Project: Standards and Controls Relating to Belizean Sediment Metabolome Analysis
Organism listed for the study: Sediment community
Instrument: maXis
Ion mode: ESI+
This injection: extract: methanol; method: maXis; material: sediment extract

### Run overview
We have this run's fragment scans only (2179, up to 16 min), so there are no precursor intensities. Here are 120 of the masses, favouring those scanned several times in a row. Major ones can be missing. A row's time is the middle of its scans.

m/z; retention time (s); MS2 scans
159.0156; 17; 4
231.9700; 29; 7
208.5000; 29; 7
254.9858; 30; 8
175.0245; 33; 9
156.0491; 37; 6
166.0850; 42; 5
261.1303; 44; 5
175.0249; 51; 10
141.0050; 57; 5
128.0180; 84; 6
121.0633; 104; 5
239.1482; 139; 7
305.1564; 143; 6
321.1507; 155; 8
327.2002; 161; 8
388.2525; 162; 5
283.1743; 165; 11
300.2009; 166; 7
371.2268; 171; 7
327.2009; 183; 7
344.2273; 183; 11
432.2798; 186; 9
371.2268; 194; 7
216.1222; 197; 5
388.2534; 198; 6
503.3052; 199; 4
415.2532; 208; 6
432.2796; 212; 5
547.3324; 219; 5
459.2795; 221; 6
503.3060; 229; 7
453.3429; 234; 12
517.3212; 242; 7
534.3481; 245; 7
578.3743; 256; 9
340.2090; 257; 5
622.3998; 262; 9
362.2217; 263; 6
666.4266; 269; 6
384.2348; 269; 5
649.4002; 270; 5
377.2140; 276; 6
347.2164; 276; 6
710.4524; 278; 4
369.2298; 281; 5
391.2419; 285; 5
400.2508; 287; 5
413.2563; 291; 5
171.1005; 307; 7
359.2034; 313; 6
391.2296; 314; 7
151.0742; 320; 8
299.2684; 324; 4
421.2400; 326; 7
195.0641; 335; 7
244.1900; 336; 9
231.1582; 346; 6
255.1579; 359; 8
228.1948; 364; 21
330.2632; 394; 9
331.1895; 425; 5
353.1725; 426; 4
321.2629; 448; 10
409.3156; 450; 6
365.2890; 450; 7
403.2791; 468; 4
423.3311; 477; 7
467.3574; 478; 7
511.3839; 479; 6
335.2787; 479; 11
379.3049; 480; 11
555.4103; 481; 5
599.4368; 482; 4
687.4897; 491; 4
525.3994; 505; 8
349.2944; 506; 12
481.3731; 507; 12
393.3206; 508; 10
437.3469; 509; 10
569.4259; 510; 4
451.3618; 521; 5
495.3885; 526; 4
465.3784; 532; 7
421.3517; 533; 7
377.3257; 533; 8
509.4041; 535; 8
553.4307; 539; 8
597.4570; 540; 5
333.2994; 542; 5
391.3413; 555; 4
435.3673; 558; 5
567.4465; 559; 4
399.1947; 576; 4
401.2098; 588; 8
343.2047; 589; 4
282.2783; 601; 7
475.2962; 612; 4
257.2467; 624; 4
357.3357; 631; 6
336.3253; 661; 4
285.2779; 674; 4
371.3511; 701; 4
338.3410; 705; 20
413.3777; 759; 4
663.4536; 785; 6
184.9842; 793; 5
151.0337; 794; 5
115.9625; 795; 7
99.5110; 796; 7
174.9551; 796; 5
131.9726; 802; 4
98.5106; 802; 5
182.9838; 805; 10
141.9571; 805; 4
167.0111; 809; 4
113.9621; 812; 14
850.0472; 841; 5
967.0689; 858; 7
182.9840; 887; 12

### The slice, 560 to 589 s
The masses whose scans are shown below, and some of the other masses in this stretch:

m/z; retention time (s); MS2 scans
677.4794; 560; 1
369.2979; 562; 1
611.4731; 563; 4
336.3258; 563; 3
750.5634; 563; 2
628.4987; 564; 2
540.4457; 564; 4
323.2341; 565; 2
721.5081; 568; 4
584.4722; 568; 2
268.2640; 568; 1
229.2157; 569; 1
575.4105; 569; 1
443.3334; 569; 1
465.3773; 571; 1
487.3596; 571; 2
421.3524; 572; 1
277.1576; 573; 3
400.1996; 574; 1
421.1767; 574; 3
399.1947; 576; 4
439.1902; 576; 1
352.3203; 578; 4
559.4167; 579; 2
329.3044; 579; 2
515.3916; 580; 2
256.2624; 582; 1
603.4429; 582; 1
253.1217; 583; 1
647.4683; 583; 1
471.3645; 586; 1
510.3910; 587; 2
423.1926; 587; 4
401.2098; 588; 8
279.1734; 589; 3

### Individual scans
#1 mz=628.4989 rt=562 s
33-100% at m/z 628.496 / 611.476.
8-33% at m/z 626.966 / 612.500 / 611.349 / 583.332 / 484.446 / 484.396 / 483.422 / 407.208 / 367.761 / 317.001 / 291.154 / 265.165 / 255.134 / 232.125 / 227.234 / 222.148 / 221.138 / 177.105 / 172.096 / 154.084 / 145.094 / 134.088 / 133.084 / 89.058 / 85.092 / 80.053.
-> Best ion formula, uncertain: C32H70NO10+.

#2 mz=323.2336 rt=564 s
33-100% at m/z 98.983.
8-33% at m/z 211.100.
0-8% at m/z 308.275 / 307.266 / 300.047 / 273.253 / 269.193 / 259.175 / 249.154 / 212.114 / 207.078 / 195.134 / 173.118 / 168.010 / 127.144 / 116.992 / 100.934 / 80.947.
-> [M+H]+ of C16H35O4P; a weak lead is Bis(2-ethylhexyl) phosphate, CCCCC(CC)COP(=O)(O)OCC(CC)CCCC or something close to it.
Candidates for C16H35O4P [M+H]+, with the chance of each:
  Bis(2-ethylhexyl) phosphate, CCCCC(CC)COP(=O)(O)OCC(CC)CCCC (0.43)
  other (0.57)
Peaks:
  98.983 H4O4P+

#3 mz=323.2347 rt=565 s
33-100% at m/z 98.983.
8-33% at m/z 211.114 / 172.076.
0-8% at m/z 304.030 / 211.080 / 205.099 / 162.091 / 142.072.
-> Tentatively Bis(2-ethylhexyl) phosphate, CCCCC(CC)COP(=O)(O)OCC(CC)CCCC (C16H35O4P, [M+H]+). Class: Organic phosphoric acids and derivatives.
Candidates for C16H35O4P [M+H]+, with the chance of each:
  Bis(2-ethylhexyl) phosphate, CCCCC(CC)COP(=O)(O)OCC(CC)CCCC (0.52)
  dioctyl hydrogen phosphate, CCCCCCCCOP(=O)(O)OCCCCCCCC (0.05)
  other (0.43)
Peaks:
  98.983 H4O4P+

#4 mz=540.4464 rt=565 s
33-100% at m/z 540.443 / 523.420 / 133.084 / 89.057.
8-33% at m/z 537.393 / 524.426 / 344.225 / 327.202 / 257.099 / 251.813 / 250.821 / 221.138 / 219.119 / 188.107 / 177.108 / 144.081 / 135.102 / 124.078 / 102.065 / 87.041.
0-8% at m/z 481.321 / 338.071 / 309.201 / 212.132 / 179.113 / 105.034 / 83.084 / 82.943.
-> Best ion formula, uncertain: C28H62NO8+.

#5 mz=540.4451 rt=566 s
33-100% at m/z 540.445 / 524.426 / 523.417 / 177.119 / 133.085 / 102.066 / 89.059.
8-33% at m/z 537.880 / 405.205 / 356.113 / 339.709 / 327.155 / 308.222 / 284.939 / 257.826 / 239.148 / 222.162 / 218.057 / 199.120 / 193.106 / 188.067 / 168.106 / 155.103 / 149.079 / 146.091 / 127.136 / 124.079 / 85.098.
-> Best ion formula, uncertain: C28H62NO8+. A better scan would help confirm this.

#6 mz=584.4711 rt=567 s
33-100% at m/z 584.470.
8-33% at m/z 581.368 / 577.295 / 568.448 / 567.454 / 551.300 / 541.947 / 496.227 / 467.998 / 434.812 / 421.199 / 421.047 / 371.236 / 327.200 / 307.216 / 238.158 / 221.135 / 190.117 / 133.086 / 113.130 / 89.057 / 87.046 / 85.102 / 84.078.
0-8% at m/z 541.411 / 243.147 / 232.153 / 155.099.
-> Best ion formula, uncertain: C30H66NO9+. Much of the strong signal is not assigned to this ion.

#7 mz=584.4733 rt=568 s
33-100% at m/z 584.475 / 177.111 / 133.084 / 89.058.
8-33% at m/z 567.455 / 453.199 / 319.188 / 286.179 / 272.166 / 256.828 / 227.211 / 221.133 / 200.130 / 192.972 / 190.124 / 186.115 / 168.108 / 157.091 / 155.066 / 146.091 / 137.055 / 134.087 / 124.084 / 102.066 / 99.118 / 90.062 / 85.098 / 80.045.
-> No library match. No confident formula. Low-mass fragments fit 146.091 C5H12N3O2+, 89.058 C4H9O2+.

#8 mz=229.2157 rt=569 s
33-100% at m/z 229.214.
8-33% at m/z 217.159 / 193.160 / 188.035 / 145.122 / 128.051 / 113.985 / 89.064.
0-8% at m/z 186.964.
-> Best ion formula, uncertain: C14H29O2+.

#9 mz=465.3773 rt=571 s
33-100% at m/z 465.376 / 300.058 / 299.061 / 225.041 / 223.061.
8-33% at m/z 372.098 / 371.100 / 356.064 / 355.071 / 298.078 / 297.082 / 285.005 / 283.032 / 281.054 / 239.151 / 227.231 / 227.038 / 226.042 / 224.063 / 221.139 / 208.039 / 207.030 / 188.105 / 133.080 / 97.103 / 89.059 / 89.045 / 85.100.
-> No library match. No confident formula. Low-mass fragments fit 89.059 C4H9O2+, 85.100 C6H13+.

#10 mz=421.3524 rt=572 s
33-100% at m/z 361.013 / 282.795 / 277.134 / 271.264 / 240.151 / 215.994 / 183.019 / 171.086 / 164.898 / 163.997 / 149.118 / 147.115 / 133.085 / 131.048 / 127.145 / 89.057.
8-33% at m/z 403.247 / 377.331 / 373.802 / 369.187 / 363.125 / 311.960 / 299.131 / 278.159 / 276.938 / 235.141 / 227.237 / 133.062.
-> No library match. No confident formula. Low-mass fragments fit 171.086 C6H11N4O2+, 133.085 C6H13O3+.

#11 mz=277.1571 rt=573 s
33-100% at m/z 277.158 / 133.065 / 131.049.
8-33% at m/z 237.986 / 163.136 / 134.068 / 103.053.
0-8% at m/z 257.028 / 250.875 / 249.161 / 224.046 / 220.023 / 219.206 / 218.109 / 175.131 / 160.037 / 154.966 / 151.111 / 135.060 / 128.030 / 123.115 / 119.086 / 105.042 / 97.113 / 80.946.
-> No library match. No confident formula. Low-mass fragments fit 151.111 C10H15O+, 123.115 C9H15+, 103.053 C8H7+.

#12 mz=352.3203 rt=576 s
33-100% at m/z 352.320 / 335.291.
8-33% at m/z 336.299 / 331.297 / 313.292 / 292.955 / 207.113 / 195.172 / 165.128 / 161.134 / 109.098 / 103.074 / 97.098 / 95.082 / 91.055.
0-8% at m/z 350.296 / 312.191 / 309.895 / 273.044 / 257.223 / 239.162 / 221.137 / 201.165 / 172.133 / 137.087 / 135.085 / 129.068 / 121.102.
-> Ion formula C22H42NO2+; adduct and structure open.

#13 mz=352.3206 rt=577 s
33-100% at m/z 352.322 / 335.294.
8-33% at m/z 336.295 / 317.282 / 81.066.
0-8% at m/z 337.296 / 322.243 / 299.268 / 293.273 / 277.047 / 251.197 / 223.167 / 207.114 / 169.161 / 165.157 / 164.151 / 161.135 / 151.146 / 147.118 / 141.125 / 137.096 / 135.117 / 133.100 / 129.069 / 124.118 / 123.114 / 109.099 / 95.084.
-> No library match. No confident formula. Precursor loses H2O + NH3 to 317.282. Low-mass fragments fit 133.100 C10H13+, 95.084 C7H11+.

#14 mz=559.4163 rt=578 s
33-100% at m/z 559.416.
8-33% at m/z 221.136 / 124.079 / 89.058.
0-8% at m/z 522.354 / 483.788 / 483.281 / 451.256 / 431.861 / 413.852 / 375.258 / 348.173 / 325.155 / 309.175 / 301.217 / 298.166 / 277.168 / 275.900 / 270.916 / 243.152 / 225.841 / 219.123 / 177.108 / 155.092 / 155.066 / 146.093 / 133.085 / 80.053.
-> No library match. No confident formula. Low-mass fragments fit 155.092 C6H11N4O+, 89.058 C4H9O2+.

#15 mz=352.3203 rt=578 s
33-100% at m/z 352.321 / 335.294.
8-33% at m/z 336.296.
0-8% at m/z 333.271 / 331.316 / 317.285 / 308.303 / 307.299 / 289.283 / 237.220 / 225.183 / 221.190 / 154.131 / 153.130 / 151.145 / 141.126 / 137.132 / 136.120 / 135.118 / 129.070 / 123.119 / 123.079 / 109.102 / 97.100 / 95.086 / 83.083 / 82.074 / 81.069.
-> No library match. No confident formula. Low-mass fragments fit 95.086 C7H11+, 81.069 C6H9+.

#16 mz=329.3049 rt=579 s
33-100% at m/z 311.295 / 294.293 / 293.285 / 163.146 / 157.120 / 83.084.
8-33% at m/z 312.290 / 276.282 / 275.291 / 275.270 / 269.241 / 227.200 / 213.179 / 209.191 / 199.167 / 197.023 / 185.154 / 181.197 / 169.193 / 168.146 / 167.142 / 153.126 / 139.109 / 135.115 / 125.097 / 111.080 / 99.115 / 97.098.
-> Best ion formula, uncertain: C20H41O3+.

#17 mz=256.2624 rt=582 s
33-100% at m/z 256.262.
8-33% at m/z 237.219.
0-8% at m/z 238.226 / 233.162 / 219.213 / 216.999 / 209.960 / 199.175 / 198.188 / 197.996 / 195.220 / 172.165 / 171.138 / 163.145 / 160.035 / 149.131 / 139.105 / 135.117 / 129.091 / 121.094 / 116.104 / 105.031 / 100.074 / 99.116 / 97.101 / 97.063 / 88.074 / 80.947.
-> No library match. No confident formula. Low-mass fragments fit 99.116 C7H15+, 97.101 C7H13+, 88.074 C4H10NO+.

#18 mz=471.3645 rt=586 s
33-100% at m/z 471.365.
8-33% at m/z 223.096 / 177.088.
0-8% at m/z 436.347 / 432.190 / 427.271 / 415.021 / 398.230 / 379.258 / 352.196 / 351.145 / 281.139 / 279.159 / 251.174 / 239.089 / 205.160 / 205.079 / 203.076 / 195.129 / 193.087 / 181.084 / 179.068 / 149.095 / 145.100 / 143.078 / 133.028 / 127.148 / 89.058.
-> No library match. No confident formula. Low-mass fragments fit 149.095 C10H13O+, 145.100 C11H13+.

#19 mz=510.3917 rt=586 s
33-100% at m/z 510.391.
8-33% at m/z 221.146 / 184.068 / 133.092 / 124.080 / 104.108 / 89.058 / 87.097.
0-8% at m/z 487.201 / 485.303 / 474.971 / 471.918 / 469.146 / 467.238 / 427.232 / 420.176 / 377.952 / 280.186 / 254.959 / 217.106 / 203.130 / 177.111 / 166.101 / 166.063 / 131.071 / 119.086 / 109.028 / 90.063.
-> Best ion formula, uncertain: C26H57NO6P+.

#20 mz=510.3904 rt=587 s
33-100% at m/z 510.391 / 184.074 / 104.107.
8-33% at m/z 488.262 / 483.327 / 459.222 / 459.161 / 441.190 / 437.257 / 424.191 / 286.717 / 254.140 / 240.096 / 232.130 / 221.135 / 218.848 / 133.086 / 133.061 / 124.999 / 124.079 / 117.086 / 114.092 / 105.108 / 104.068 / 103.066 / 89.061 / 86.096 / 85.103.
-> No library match. No confident formula. Low-mass fragments fit 86.096 C5H12N+.

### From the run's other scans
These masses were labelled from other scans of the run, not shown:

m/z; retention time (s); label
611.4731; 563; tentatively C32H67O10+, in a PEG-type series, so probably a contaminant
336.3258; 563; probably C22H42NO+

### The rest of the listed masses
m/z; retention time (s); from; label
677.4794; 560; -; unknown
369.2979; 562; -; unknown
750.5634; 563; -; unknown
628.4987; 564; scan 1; tentatively C32H70NO10+
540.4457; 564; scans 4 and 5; tentatively C28H62NO8+
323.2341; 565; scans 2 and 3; tentatively Bis(2-ethylhexyl) phosphate or an isomer, C16H35O4P [M+H]+, usually a lab contaminant
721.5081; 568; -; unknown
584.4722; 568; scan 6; tentatively C30H66NO9+ (the spectrum may be mixed)
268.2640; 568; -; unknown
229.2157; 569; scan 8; tentatively C14H29O2+
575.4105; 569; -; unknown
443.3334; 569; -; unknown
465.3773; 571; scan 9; unknown
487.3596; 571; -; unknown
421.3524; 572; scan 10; unknown
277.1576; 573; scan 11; unknown
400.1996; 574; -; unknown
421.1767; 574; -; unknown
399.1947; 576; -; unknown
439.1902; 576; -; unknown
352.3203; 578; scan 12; probably C22H42NO2+
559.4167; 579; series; probably an ethoxylated polymer, one of a series with steps of C2H4O
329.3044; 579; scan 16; tentatively C20H41O3+
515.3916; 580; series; probably an ethoxylated polymer, one of a series with steps of C2H4O
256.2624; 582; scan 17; unknown
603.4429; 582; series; probably an ethoxylated polymer, one of a series with steps of C2H4O
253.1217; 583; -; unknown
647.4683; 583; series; probably an ethoxylated polymer, one of a series with steps of C2H4O
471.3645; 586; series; probably an ethoxylated polymer, one of a series with steps of C2H4O
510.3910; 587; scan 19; tentatively C26H57NO6P+
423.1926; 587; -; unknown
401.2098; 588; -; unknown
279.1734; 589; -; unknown